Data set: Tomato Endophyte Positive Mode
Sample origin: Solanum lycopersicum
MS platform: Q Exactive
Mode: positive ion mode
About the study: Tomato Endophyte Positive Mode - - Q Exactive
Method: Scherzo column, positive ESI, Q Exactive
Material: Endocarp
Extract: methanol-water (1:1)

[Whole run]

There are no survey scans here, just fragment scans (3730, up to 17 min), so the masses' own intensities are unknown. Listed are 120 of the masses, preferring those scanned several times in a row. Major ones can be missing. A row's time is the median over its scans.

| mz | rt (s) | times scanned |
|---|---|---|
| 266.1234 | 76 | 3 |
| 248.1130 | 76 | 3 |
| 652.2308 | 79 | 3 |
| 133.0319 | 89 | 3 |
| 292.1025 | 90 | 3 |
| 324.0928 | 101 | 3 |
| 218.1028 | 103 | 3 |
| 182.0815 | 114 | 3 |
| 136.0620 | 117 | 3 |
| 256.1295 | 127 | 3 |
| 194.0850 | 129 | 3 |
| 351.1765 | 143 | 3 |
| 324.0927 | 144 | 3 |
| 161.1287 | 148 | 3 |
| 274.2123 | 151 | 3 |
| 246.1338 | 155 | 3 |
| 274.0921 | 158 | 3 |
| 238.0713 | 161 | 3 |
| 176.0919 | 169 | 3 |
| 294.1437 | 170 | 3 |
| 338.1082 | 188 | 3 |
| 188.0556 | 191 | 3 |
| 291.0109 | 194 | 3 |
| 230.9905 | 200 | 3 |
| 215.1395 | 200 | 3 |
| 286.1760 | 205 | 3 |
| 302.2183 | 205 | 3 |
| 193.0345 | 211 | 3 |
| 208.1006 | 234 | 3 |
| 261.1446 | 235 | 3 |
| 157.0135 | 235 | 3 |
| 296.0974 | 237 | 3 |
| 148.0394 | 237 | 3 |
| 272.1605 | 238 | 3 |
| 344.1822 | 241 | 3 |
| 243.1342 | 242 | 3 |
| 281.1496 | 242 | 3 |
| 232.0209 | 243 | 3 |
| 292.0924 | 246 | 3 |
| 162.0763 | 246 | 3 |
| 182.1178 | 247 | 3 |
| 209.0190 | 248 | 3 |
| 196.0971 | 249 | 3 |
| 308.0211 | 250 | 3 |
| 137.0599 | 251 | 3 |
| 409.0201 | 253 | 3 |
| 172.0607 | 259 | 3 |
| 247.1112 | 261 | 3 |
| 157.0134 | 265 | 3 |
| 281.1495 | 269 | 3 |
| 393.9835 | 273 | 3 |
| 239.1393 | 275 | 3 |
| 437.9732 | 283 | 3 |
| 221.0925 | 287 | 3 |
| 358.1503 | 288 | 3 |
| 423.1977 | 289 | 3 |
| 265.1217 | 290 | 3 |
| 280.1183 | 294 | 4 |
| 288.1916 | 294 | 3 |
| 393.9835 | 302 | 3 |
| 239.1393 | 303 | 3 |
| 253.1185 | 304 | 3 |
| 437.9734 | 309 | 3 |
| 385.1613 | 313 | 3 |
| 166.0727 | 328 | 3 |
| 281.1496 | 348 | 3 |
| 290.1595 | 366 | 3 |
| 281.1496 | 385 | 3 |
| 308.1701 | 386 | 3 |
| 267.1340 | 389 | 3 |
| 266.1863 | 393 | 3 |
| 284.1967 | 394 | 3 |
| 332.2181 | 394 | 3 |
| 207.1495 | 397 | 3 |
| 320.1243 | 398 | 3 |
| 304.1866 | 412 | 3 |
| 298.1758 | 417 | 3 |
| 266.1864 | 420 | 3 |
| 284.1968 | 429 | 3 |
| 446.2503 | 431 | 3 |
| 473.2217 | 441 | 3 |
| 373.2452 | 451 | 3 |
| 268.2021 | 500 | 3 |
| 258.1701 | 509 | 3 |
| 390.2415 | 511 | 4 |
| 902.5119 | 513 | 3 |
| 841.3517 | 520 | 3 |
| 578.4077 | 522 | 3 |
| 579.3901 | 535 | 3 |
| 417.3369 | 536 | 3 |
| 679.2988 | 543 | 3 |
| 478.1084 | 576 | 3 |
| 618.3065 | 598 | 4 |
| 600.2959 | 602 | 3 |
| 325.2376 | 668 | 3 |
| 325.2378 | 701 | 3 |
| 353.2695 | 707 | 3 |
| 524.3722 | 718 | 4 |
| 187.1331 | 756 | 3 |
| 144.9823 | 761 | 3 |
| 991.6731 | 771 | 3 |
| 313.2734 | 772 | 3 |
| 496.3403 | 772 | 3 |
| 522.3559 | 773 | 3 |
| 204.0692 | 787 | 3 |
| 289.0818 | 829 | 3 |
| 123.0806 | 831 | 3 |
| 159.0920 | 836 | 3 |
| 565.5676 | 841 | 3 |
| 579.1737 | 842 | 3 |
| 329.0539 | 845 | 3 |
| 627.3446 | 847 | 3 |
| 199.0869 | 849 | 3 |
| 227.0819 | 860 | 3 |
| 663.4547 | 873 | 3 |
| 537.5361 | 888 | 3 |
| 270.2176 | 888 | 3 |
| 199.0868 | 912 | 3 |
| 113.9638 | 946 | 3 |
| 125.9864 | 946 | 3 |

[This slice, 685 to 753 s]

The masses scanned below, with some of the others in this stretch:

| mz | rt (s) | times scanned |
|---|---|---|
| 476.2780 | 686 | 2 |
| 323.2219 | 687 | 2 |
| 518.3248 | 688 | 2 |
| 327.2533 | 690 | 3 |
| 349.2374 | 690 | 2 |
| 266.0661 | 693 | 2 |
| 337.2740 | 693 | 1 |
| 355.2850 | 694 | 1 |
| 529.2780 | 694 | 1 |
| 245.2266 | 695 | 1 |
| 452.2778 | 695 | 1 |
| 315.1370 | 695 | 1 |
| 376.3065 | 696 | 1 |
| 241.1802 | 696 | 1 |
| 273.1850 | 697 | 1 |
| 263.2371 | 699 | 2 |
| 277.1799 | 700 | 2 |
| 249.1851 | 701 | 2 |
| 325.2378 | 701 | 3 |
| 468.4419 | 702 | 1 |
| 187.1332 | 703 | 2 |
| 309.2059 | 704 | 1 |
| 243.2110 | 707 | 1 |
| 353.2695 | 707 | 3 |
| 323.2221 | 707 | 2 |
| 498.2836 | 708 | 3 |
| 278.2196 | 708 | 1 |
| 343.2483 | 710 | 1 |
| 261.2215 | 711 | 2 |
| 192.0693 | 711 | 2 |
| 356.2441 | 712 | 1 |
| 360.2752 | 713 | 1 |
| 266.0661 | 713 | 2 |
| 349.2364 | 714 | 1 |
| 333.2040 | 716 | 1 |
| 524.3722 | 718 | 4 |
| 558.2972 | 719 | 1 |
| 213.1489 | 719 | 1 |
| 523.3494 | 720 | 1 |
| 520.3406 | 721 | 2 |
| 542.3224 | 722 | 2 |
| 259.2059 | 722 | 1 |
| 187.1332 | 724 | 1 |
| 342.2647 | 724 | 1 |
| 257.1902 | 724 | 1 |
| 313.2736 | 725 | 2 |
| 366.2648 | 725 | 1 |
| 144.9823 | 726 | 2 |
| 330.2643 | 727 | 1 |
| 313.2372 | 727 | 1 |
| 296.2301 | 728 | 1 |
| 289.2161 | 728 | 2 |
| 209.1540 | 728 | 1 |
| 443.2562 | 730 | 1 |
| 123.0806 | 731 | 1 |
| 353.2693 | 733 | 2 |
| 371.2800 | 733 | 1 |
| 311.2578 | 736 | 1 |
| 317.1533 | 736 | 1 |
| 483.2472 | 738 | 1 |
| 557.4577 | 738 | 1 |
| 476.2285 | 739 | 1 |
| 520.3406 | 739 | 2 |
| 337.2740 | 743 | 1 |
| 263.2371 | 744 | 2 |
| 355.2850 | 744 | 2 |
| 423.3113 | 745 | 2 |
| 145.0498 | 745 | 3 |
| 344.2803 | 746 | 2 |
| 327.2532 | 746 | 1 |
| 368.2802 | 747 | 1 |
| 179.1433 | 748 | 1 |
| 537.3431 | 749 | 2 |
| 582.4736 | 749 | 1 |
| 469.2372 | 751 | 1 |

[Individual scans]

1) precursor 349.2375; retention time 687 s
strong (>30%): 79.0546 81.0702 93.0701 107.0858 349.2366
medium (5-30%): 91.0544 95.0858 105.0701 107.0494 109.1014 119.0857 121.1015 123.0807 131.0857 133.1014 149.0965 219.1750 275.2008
Tentatively the lipid MG 18:4;O (C21H34O5, [M+H-H2O]+).
Annotated peaks:
79.0546 = C6H7+
81.0702 = C6H9+
91.0544 = C7H7+
93.0701 = C7H9+
95.0858 = C7H11+
105.0701 = C8H9+
107.0494 = C7H7O+
107.0858 = C8H11+
109.1014 = C8H13+
119.0857 = C9H11+
121.1015 = C9H13+
123.0807 = C8H11O+
131.0857 = C10H11+
133.1014 = C10H13+
149.0965 = C10H13O+
219.1750 = C15H23O+ (loss of C6H10O3)
275.2008 = C18H27O2+ (loss of C3H6O2)
349.2366 = C21H33O4+ (precursor)

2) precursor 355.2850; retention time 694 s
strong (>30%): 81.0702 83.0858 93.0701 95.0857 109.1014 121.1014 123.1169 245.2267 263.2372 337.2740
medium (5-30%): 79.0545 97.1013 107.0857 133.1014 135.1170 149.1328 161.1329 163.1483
Ion C21H39O4+, likely [M+H]+ of C21H38O4; structure open.
Annotated peaks:
79.0545 = C6H7+
81.0702 = C6H9+
83.0858 = C6H11+
93.0701 = C7H9+
95.0857 = C7H11+
97.1013 = C7H13+
107.0857 = C8H11+
109.1014 = C8H13+
121.1014 = C9H13+
123.1169 = C9H15+
133.1014 = C10H13+
135.1170 = C10H15+
149.1328 = C11H17+
161.1329 = C12H17+
163.1483 = C12H19+ (loss of C9H20O4)
245.2267 = C18H29+
263.2372 = C18H31O+ (loss of C3H8O3)
337.2740 = C21H37O3+ (loss of H2O)

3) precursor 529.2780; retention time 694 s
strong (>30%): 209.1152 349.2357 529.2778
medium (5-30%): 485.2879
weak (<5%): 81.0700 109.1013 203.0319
Ion C28H42NaO8+, likely [M+Na]+ of C28H42O8; structure open.
Annotated peaks:
209.1152 = C10H18NaO3+
349.2357 = C19H34NaO4+ (loss of C9H8O4)
485.2879 = C27H42NaO6+ (loss of CO2)
529.2778 = C28H42NaO8+ (precursor)

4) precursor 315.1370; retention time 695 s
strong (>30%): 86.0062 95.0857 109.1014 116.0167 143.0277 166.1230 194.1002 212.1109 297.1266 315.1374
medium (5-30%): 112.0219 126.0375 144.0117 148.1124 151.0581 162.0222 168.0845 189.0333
Tentative composition C14H23N2O4S+.
Chance of each structure for C14H22N2O4S [M+H]+:
O=C(O)CC1(CNC(=O)CN2CSCC2=O)CCCCC1, p=19%
O=C(CN1CSCC1=O)NC1CCCCCCC1C(=O)O, p=9%
none of these, p=72%
Annotated peaks:
86.0062 = C3H4NS+
95.0857 = C7H11+
109.1014 = C8H13+
112.0219 = C5H6NS+
116.0167 = C4H6NOS+ (loss of C10H17NO3)
126.0375 = C6H8NS+ (loss of C8H15NO4)
143.0277 = C5H7N2OS+ (loss of C9H16O3)
144.0117 = C5H6NO2S+ (loss of C9H17NO2)
148.1124 = C10H14N+ (loss of C4H9NO4S)
151.0581 = C9H11S+ (loss of C5H12N2O4)
162.0222 = C5H8NO3S+ (loss of C9H15NO)
166.1230 = C10H16NO+ (loss of C4H7NO3S)
168.0845 = C9H14NS+ (loss of C5H9NO4)
189.0333 = C6H9N2O3S+ (loss of C8H14O)
194.1002 = C11H16NS+ (loss of C3H7NO4)
212.1109 = C11H18NOS+ (loss of C3H5NO3)
297.1266 = C14H21N2O3S+ (loss of H2O)
315.1374 = C14H23N2O4S+ (precursor)

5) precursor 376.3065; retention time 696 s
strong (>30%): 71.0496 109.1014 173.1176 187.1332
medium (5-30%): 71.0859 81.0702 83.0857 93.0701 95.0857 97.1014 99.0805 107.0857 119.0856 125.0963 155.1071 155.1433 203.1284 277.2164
Ion C20H42NO5+, likely [M+NH4]+ of C20H38O5; structure open. Class: Fatty Acyls.
Annotated peaks:
71.0496 = C4H7O+
71.0859 = C5H11+
81.0702 = C6H9+
83.0857 = C6H11+
93.0701 = C7H9+
95.0857 = C7H11+
97.1014 = C7H13+
99.0805 = C6H11O+
107.0857 = C8H11+
109.1014 = C8H13+
119.0856 = C9H11+
125.0963 = C8H13O+
155.1071 = C9H15O2+
155.1433 = C10H19O+
173.1176 = C9H17O3+
187.1332 = C10H19O3+ (loss of C10H23NO2)
203.1284 = C10H19O4+ (loss of C10H23NO)
277.2164 = C18H29O2+

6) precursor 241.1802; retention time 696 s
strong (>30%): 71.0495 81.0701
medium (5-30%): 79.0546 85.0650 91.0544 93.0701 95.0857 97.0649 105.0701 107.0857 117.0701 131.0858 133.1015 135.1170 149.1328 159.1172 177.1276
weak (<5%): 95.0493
Ion C14H25O3+, likely [M+H]+ of C14H24O3; structure open.
Chance of each structure for C14H24O3 [M+H]+:
methyl 12-methoxydodeca-9,11-dienoate, COC=CC=CCCCCCCCC(=O)OC, p=21%
none of these, p=79%
Annotated peaks:
71.0495 = C4H7O+ (loss of C10H18O2)
79.0546 = C6H7+ (loss of C8H18O3)
81.0701 = C6H9+ (loss of C8H16O3)
85.0650 = C5H9O+ (loss of C9H16O2)
91.0544 = C7H7+
93.0701 = C7H9+ (loss of C7H16O3)
95.0493 = C6H7O+ (loss of C8H18O2)
95.0857 = C7H11+ (loss of C7H14O3)
97.0649 = C6H9O+ (loss of C8H16O2)
105.0701 = C8H9+
107.0857 = C8H11+ (loss of C6H14O3)
117.0701 = C9H9+
131.0858 = C10H11+
135.1170 = C10H15+ (loss of C4H10O3)
149.1328 = C11H17+ (loss of C3H8O3)
159.1172 = C12H15+
177.1276 = C12H17O+

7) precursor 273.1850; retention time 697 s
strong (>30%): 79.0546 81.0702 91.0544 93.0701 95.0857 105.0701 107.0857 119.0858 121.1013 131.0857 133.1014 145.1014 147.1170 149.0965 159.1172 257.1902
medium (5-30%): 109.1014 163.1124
Composition C18H25O2+; not identified further.
Annotated peaks:
79.0546 = C6H7+ (loss of C12H18O2)
81.0702 = C6H9+ (loss of C12H16O2)
91.0544 = C7H7+ (loss of C11H18O2)
93.0701 = C7H9+ (loss of C11H16O2)
95.0857 = C7H11+ (loss of C11H14O2)
105.0701 = C8H9+ (loss of C10H16O2)
107.0857 = C8H11+ (loss of C10H14O2)
109.1014 = C8H13+ (loss of C10H12O2)
119.0858 = C9H11+ (loss of C9H14O2)
121.1013 = C9H13+ (loss of C9H12O2)
131.0857 = C10H11+ (loss of C8H14O2)
133.1014 = C10H13+ (loss of C8H12O2)
145.1014 = C11H13+ (loss of C7H12O2)
147.1170 = C11H15+ (loss of C7H10O2)
149.0965 = C10H13O+ (loss of C8H12O)
159.1172 = C12H15+ (loss of C6H10O2)
163.1124 = C11H15O+ (loss of C7H10O)

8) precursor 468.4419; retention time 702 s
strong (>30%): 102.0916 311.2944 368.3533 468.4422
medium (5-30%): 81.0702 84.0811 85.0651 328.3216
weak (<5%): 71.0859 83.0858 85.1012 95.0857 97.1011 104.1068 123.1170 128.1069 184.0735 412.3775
Likely CCCCCCCCCCCCCCCCCC(=O)OCCN1C(C)(C)CC(O)CC1(C)C or a close isomer (C29H57NO3, [M+H]+).
Annotated peaks:
71.0859 = C5H11+
81.0702 = C6H9+
83.0858 = C6H11+
84.0811 = C5H10N+
85.0651 = C5H9O+
95.0857 = C7H11+
102.0916 = C5H12NO+
123.1170 = C9H15+
311.2944 = C20H39O2+ (loss of C9H19NO)
328.3216 = C20H42NO2+ (loss of C9H16O)
368.3533 = C23H46NO2+ (loss of C6H12O)
468.4422 = C29H58NO3+ (precursor)

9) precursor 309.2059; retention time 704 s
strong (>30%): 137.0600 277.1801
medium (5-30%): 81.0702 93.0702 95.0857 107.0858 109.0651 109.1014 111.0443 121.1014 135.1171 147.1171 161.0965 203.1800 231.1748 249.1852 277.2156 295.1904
Ion C18H29O4+, likely [M+H]+ of C18H28O4; structure open.
Annotated peaks:
81.0702 = C6H9+
93.0702 = C7H9+
95.0857 = C7H11+
107.0858 = C8H11+
109.0651 = C7H9O+
109.1014 = C8H13+
111.0443 = C6H7O2+ (loss of C12H22O2)
121.1014 = C9H13+ (loss of C9H16O4)
135.1171 = C10H15+ (loss of C8H14O4)
137.0600 = C8H9O2+ (loss of C10H20O2)
147.1171 = C11H15+ (loss of C7H14O4)
161.0965 = C11H13O+ (loss of C7H16O3)
203.1800 = C15H23+ (loss of C3H6O4)
231.1748 = C16H23O+ (loss of C2H6O3)
249.1852 = C16H25O2+ (loss of C2H4O2)
277.1801 = C17H25O3+ (loss of CH4O)
295.1904 = C17H27O4+ (loss of CH2)

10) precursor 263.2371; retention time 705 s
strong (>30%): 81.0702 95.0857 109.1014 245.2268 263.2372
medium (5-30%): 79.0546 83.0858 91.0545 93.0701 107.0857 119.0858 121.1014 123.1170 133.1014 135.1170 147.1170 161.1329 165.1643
Composition C18H31O+; not identified further. Class: Fatty Acyls.
Annotated peaks:
79.0546 = C6H7+ (loss of C12H24O)
81.0702 = C6H9+ (loss of C12H22O)
83.0858 = C6H11+ (loss of C12H20O)
91.0545 = C7H7+ (loss of C11H24O)
93.0701 = C7H9+ (loss of C11H22O)
95.0857 = C7H11+ (loss of C11H20O)
107.0857 = C8H11+ (loss of C10H20O)
109.1014 = C8H13+ (loss of C10H18O)
119.0858 = C9H11+ (loss of C9H20O)
121.1014 = C9H13+ (loss of C9H18O)
123.1170 = C9H15+ (loss of C9H16O)
133.1014 = C10H13+ (loss of C8H18O)
135.1170 = C10H15+ (loss of C8H16O)
147.1170 = C11H15+ (loss of C7H16O)
161.1329 = C12H17+ (loss of C6H14O)
165.1643 = C12H21+ (loss of C6H10O)
245.2268 = C18H29+ (loss of H2O)
263.2372 = C18H31O+ (precursor)

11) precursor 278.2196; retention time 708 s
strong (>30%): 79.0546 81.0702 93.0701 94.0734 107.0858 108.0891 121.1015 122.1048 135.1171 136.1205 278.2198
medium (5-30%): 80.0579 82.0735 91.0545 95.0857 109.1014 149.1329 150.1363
Composition C18H29O2+; not identified further. Class: Fatty Acyls. What was isolated is the M+1 isotope of that ion.

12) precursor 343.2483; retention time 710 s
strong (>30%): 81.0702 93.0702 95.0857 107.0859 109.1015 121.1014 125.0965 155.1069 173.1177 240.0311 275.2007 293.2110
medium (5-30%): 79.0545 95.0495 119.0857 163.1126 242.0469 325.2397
Ion C19H35O5+, likely [M+H]+ of C19H34O5; structure open.
Annotated peaks:
79.0545 = C6H7+
81.0702 = C6H9+
93.0702 = C7H9+
95.0495 = C6H7O+
95.0857 = C7H11+
107.0859 = C8H11+
109.1015 = C8H13+
119.0857 = C9H11+
121.1014 = C9H13+
125.0965 = C8H13O+
155.1069 = C9H15O2+ (loss of C10H20O3)
163.1126 = C11H15O+
173.1177 = C9H17O3+ (loss of C10H18O2)
275.2007 = C18H27O2+
293.2110 = C18H29O3+

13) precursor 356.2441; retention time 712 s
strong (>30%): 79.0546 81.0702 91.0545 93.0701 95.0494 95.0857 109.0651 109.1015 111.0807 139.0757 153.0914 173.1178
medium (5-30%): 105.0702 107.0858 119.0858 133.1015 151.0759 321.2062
Ion C19H34NO5+, likely [M+NH4]+ of C19H30O5; structure open.
Annotated peaks:
79.0546 = C6H7+
81.0702 = C6H9+
91.0545 = C7H7+
93.0701 = C7H9+
95.0494 = C6H7O+
95.0857 = C7H11+
105.0702 = C8H9+
107.0858 = C8H11+
109.0651 = C7H9O+
109.1015 = C8H13+
111.0807 = C7H11O+
119.0858 = C9H11+
133.1015 = C10H13+
139.0757 = C8H11O2+
151.0759 = C9H11O2+
153.0914 = C9H13O2+
173.1178 = C9H17O3+ (loss of C10H17NO2)
321.2062 = C19H29O4+ (loss of H2O + NH3)

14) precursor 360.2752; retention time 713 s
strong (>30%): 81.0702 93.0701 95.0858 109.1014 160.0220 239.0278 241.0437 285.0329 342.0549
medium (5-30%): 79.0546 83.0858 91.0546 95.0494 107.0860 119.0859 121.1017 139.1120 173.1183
Appears at about the same time as scan 12, and the two masses fit one molecule, C19H34O5, as [M+H]+ there and [M+NH4]+ here. That would make the ion C19H38NO5+.
Annotated peaks:
79.0546 = C6H7+
81.0702 = C6H9+
83.0858 = C6H11+
91.0546 = C7H7+
93.0701 = C7H9+
95.0494 = C6H7O+
95.0858 = C7H11+
107.0860 = C8H11+
109.1014 = C8H13+
119.0859 = C9H11+
121.1017 = C9H13+
139.1120 = C9H15O+
173.1183 = C9H17O3+ (loss of C10H21NO2)

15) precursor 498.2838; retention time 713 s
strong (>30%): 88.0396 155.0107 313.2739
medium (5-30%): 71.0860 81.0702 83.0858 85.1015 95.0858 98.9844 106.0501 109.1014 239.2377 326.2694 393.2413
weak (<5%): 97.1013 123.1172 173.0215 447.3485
Tentatively the lipid LPS 16:0 (C22H44NO9P, [M+H]+).
Annotated peaks:
71.0860 = C5H11+
81.0702 = C6H9+
83.0858 = C6H11+
85.1015 = C6H13+
88.0396 = C3H6NO2+
95.0858 = C7H11+
98.9844 = H4O4P+
106.0501 = C3H8NO3+
109.1014 = C8H13+
155.0107 = C3H8O5P+
173.0215 = C3H10O6P+
239.2377 = C16H31O+
313.2739 = C19H37O3+ (loss of C3H8NO6P)
326.2694 = C19H36NO3+ (loss of C3H9O6P)
393.2413 = C19H38O6P+ (loss of C3H7NO3)

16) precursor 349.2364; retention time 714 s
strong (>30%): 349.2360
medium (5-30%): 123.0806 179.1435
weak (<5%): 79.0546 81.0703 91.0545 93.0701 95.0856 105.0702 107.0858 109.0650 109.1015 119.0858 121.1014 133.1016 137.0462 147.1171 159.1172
Tentative composition C19H34NaO4+.
Annotated peaks:
79.0546 = C6H7+
81.0703 = C6H9+
91.0545 = C7H7+
93.0701 = C7H9+
95.0856 = C7H11+
105.0702 = C8H9+
107.0858 = C8H11+
109.0650 = C7H9O+
109.1015 = C8H13+
119.0858 = C9H11+
121.1014 = C9H13+
123.0806 = C8H11O+
133.1016 = C10H13+
147.1171 = C11H15+
159.1172 = C12H15+
179.1435 = C12H19O+ (loss of C7H15NaO3)
349.2360 = C19H34NaO4+ (precursor)

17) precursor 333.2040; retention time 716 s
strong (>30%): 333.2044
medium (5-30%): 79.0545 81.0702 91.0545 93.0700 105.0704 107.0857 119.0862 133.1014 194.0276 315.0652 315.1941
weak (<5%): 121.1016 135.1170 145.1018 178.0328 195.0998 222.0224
Tentative composition C18H30NaO4+.
Annotated peaks:
79.0545 = C6H7+
81.0702 = C6H9+
91.0545 = C7H7+
93.0700 = C7H9+
105.0704 = C8H9+
107.0857 = C8H11+
119.0862 = C9H11+
121.1016 = C9H13+
133.1014 = C10H13+
135.1170 = C10H15+ (loss of C8H15NaO4)
145.1018 = C11H13+
195.0998 = C9H16NaO3+ (loss of C9H14O)
315.1941 = C18H28NaO3+ (loss of H2O)
333.2044 = C18H30NaO4+ (precursor)

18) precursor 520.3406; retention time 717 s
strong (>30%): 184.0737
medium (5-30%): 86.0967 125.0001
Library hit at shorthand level: LPC 18:2 | C26H50NO7P | [M+H]+.
Annotated peaks:
86.0967 = C5H12N+
125.0001 = C2H6O4P+
184.0737 = C5H15NO4P+

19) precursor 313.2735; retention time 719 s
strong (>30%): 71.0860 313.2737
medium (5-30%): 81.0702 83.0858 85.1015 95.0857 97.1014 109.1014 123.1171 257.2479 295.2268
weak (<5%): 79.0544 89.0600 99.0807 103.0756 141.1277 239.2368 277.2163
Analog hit: MG 14:0 | [M+H-H2O]+ | delta +28.0313 | +C2H4. Ion formula C19H37O3+. The link is tentative.
Annotated peaks:
71.0860 = C5H11+
81.0702 = C6H9+
83.0858 = C6H11+
85.1015 = C6H13+
95.0857 = C7H11+
97.1014 = C7H13+
103.0756 = C5H11O2+
109.1014 = C8H13+
123.1171 = C9H15+ (loss of C10H22O3)
239.2368 = C16H31O+ (loss of C3H6O2)
257.2479 = C16H33O2+ (loss of C3H4O)
313.2737 = C19H37O3+ (precursor)

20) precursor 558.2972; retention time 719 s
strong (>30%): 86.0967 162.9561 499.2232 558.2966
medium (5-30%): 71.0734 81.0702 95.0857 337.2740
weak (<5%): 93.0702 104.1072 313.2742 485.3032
Elutes with scan 18, and the two masses fit one molecule, C26H50NO7P, as [M+H]+ there and [M+K]+ here. The ion is then C26H50KNO7P+.
Annotated peaks:
81.0702 = C6H9+
86.0967 = C5H12N+
95.0857 = C7H11+
162.9561 = C2H5KO4P+
337.2740 = C21H37O3+
499.2232 = C23H41KO7P+ (loss of C3H9N)
558.2966 = C26H50KNO7P+ (precursor)

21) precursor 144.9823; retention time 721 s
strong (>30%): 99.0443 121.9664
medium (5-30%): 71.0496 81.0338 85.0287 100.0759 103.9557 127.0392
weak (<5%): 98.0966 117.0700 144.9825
Reads as inorganic or metal-containing ion. A better scan would help confirm this.

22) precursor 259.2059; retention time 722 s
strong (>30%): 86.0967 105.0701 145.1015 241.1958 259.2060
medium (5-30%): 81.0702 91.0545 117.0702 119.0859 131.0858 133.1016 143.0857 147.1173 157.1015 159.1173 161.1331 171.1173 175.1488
Neutral losses: H2O to 241.1958. Small ions: 171.1173 C13H15+, 161.1331 C12H17+, 159.1173 C12H15+, 157.1015 C12H13+, 147.1173 C11H15+, 145.1015 C11H13+, 143.0857 C11H11+, 133.1016 C10H13+, 131.0858 C10H11+, 119.0859 C9H11+, 117.0702 C9H9+, 105.0701 C8H9+, 91.0545 C7H7+, 81.0702 C6H9+. Often a marker: 91.0545 (benzyl or tropylium); isomers are possible.

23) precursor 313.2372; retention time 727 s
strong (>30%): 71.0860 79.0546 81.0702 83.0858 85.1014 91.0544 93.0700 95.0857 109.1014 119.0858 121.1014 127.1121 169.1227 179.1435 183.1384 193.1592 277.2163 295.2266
Level 3: related to FA 18:3;O, with +H2O (+18.0106 Da). Ion formula C18H33O4+. The link is tentative.
Annotated peaks:
71.0860 = C5H11+
79.0546 = C6H7+
81.0702 = C6H9+
83.0858 = C6H11+
85.1014 = C6H13+
91.0544 = C7H7+
93.0700 = C7H9+
95.0857 = C7H11+
109.1014 = C8H13+
119.0858 = C9H11+
121.1014 = C9H13+ (loss of C9H20O4)
127.1121 = C8H15O+ (loss of C10H18O3)
169.1227 = C10H17O2+ (loss of C8H16O2)
179.1435 = C12H19O+ (loss of C6H14O3)
183.1384 = C11H19O2+ (loss of C7H14O2)
277.2163 = C18H29O2+ (loss of 2 H2O)
295.2266 = C18H31O3+ (loss of H2O)

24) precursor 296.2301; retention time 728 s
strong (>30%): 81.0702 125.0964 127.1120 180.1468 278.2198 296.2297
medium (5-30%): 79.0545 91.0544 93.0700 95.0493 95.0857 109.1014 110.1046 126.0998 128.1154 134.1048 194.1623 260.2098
Composition C18H31O3+; not identified further. Class: Fatty Acyls. What was isolated is the M+1 isotope of that ion.

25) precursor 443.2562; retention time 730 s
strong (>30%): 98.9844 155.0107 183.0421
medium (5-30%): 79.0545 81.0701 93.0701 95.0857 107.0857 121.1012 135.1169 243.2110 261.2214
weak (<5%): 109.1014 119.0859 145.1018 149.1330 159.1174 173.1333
Ranked ion formulas (unconfirmed): C23H40O6P+, score 0.80. Top candidate: [M+H]+ of C23H39O6P. Assuming C23H40O6P+: fragments: 261.2214 C18H29O+, 243.2110 C18H27+, 183.0421 C5H12O5P+, 155.0107 C3H8O5P+, 149.1330 C11H17+, 135.1169 C10H15+, 121.1012 C9H13+, 109.1014 C8H13+, 107.0857 C8H11+, 98.9844 H4O4P+, 95.0857 C7H11+, 93.0701 C7H9+, 81.0701 C6H9+, 79.0545 C6H7+.

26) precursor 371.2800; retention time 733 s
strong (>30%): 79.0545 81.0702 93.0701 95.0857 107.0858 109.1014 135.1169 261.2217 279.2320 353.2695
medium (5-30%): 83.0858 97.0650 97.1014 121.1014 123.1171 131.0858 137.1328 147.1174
Tentatively the lipid MG 18:2;O (C21H38O5, [M+H]+).
Annotated peaks:
79.0545 = C6H7+
81.0702 = C6H9+
83.0858 = C6H11+
93.0701 = C7H9+
95.0857 = C7H11+
97.0650 = C6H9O+
97.1014 = C7H13+
107.0858 = C8H11+
109.1014 = C8H13+
121.1014 = C9H13+
123.1171 = C9H15+
131.0858 = C10H11+
135.1169 = C10H15+
137.1328 = C10H17+
147.1174 = C11H15+
261.2217 = C18H29O+
279.2320 = C18H31O2+ (loss of C3H8O3)
353.2695 = C21H37O4+ (loss of H2O)

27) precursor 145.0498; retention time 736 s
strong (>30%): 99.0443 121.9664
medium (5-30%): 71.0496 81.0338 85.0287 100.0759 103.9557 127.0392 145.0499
Composition C6H9O4+; not identified further.
Annotated peaks:
71.0496 = C4H7O+ (loss of C2H2O3)
81.0338 = C5H5O+ (loss of CH2O2 + H2O)
85.0287 = C4H5O2+ (loss of C2H4O2)
99.0443 = C5H7O2+ (loss of CH2O2)
127.0392 = C6H7O3+ (loss of H2O)
145.0499 = C6H9O4+ (precursor)

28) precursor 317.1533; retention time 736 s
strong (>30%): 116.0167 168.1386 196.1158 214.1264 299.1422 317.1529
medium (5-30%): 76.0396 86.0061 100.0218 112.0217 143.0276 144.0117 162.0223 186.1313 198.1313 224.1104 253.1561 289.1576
Tentative composition C14H25N2O4S+.
Annotated peaks:
76.0396 = C2H6NO2+
86.0061 = C3H4NS+
100.0218 = C4H6NS+
112.0217 = C5H6NS+
116.0167 = C4H6NOS+
143.0276 = C5H7N2OS+ (loss of C9H18O3)
144.0117 = C5H6NO2S+ (loss of C9H19NO2)
162.0223 = C5H8NO3S+ (loss of C9H17NO)
168.1386 = C10H18NO+ (loss of C4H7NO3S)
186.1313 = C10H20NS+ (loss of C4H5NO4)
196.1158 = C11H18NS+ (loss of C3H7NO4)
198.1313 = C11H20NS+ (loss of C3H5NO4)
214.1264 = C11H20NOS+ (loss of C3H5NO3)
224.1104 = C12H18NOS+ (loss of C2H7NO3)
253.1561 = C13H21N2O3+ (loss of CH4OS)
289.1576 = C13H25N2O3S+ (loss of CO)
299.1422 = C14H23N2O3S+ (loss of H2O)
317.1529 = C14H25N2O4S+ (precursor)

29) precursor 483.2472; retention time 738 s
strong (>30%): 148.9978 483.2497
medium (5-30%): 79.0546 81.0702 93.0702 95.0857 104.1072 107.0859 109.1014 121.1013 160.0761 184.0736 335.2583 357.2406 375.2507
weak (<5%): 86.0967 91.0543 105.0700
Tentative composition C23H41NaO7P+.
Chance of each structure for C23H41O7P [M+Na]+:
CCC=CCC=CCC=CCCCCCCCC(=O)OCC(O)COP(=O)(O)OCC, p=47%
none of these, p=53%
Annotated peaks:
79.0546 = C6H7+
81.0702 = C6H9+
91.0543 = C7H7+
93.0702 = C7H9+
95.0857 = C7H11+
105.0700 = C8H9+
107.0859 = C8H11+
109.1014 = C8H13+
121.1013 = C9H13+
148.9978 = C2H7NaO4P+
335.2583 = C21H35O3+ (loss of C2H6NaO4P)
375.2507 = C21H36NaO4+ (loss of C2H5O3P)
483.2497 = C23H41NaO7P+ (precursor)

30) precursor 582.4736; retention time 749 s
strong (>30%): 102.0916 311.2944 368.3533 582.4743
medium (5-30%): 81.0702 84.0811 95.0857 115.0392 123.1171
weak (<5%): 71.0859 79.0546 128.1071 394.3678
Composition C34H64NO6+; not identified further.
Annotated peaks:
81.0702 = C6H9+
84.0811 = C5H10N+
95.0857 = C7H11+
102.0916 = C5H12NO+
115.0392 = C5H7O3+
123.1171 = C9H15+
311.2944 = C20H39O2+
368.3533 = C23H46NO2+
582.4743 = C34H64NO6+ (precursor)

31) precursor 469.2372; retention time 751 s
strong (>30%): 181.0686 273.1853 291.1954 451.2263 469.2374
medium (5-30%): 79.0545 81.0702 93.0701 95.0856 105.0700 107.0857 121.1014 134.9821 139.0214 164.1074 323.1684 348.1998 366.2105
Tentative composition C23H37N2O6S+.
Annotated peaks:
79.0545 = C6H7+
81.0702 = C6H9+
93.0701 = C7H9+
95.0856 = C7H11+
105.0700 = C8H9+
107.0857 = C8H11+
121.1014 = C9H13+
139.0214 = C7H7OS+
164.1074 = C10H14NO+
181.0686 = C10H13OS+
273.1853 = C18H25O2+ (loss of C5H12N2O4S)
291.1954 = C18H27O3+ (loss of C5H10N2O3S)
323.1684 = C18H27O3S+ (loss of C5H10N2O3)
348.1998 = C20H30NO2S+ (loss of C3H7NO4)
366.2105 = C20H32NO3S+ (loss of C3H5NO3)
451.2263 = C23H35N2O5S+ (loss of H2O)
469.2374 = C23H37N2O6S+ (precursor)

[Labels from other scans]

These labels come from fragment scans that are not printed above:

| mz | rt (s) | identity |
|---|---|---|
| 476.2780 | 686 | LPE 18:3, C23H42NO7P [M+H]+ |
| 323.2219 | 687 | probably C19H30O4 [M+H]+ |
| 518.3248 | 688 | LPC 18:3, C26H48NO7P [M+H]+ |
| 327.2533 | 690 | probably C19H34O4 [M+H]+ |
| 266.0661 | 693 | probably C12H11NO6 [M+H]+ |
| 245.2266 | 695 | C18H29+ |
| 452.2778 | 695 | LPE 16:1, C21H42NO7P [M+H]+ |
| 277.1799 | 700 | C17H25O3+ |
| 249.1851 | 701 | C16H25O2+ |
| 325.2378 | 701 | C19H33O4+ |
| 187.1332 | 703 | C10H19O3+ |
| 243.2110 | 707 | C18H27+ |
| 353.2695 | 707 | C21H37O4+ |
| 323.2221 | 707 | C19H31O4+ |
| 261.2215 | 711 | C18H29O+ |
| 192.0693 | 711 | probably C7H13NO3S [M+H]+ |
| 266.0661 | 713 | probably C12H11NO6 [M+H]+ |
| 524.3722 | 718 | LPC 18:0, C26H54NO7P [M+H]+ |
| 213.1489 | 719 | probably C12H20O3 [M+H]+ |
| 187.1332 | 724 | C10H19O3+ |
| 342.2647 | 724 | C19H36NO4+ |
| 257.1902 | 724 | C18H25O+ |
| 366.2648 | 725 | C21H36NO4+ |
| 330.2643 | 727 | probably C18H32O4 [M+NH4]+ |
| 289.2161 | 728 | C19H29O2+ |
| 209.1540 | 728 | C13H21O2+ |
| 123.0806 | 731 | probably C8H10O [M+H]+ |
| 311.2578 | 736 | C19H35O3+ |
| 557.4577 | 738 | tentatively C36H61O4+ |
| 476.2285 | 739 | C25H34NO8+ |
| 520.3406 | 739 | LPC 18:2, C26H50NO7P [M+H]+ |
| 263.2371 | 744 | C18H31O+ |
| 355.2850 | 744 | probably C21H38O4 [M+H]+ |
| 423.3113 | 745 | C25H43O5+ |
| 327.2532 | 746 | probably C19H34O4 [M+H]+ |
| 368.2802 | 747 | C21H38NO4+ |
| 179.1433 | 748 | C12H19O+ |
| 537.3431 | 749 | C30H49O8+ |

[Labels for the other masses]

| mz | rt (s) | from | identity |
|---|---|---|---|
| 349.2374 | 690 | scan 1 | tentatively MG 18:4;O, C21H34O5 [M+H-H2O]+ |
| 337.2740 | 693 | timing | probably [M+H-H2O]+ of the molecule that gives 355.2850 (C21H38O4) |
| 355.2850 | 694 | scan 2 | probably C21H38O4 [M+H]+ |
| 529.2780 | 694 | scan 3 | probably C28H42O8 [M+Na]+ |
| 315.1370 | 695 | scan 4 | tentatively C14H23N2O4S+ |
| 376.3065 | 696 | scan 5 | probably C20H38O5 [M+NH4]+ |
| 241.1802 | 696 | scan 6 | probably C14H24O3 [M+H]+ |
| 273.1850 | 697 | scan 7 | C18H25O2+ |
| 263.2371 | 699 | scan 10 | C18H31O+ |
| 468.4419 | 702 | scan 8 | likely CCCCCCCCCCCCCCCCCC(=O)OCCN1C(C)(C)CC(O)CC1(C)C or an isomer, C29H57NO3 [M+H]+, usually a lab contaminant |
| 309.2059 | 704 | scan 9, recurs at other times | probably C18H28O4 [M+H]+ (perhaps background, or a peak's tail) |
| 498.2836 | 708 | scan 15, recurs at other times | tentatively LPS 16:0, C22H44NO9P [M+H]+ (perhaps background, or a peak's tail) |
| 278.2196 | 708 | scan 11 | perhaps an isotope peak of C18H29O2+ |
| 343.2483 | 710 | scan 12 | probably C19H34O5 [M+H]+ |
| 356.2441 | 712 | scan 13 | probably C19H30O5 [M+NH4]+ |
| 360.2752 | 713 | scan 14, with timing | probably [M+NH4]+ of the molecule that gives 343.2483 (C19H34O5) |
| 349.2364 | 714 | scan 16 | tentatively C19H34NaO4+ |
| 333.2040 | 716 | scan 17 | tentatively C18H30NaO4+ |
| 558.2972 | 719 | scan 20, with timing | probably [M+K]+ of the molecule that gives 520.3406 (putatively LPC 18:2) |
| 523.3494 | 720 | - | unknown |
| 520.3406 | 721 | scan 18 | putatively LPC 18:2, C26H50NO7P [M+H]+ |
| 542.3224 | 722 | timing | probably [M+Na]+ of the molecule that gives 520.3406 (putatively LPC 18:2) |
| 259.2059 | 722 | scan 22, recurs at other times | unknown (perhaps background, or a peak's tail) |
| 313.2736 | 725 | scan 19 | C19H37O3+ |
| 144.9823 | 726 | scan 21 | probably an inorganic or metal-containing ion |
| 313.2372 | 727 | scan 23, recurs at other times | C18H33O4+ (perhaps background, or a peak's tail) |
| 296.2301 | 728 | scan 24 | perhaps an isotope peak of C18H31O3+ |
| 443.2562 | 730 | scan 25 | unknown |
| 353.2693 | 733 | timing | probably [M+H-H2O]+ of the molecule that gives 371.2800 (tentatively MG 18:2;O) |
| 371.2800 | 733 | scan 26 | tentatively MG 18:2;O, C21H38O5 [M+H]+ |
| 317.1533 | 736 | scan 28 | tentatively C14H25N2O4S+ |
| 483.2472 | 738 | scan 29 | tentatively C23H41NaO7P+ |
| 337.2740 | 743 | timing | probably [M+H-H2O]+ of the molecule that gives 355.2850 (C21H38O4) |
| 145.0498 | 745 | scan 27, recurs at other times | C6H9O4+ (perhaps background, or a peak's tail) |
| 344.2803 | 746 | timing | probably [M+NH4]+ of the molecule that gives 327.2532 (C19H34O4) |
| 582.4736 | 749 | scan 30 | C34H64NO6+ |
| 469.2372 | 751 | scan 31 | tentatively C23H37N2O6S+ |

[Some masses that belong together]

- At 694 s, 2 masses probably come from one molecule, C21H38O4: 355.2850 [M+H]+ and 337.2740 [M+H-H2O]+.
- At 710 s, 2 masses probably come from one molecule, C19H34O5: 343.2483 [M+H]+ and 360.2752 [M+NH4]+.
- At 721 s, 3 masses probably come from one molecule, putatively LPC 18:2 (C26H50NO7P): 520.3406 [M+H]+, 542.3224 [M+Na]+ and 558.2972 [M+K]+.
- At 733 s, 2 masses probably come from one molecule, tentatively MG 18:2;O (C21H38O5): 371.2800 [M+H]+ and 353.2693 [M+H-H2O]+.
- At 744 s, 2 masses probably come from one molecule, C21H38O4: 355.2850 [M+H]+ and 337.2740 [M+H-H2O]+.
- At 746 s, 2 masses probably come from one molecule, C19H34O4: 327.2532 [M+H]+ and 344.2803 [M+NH4]+.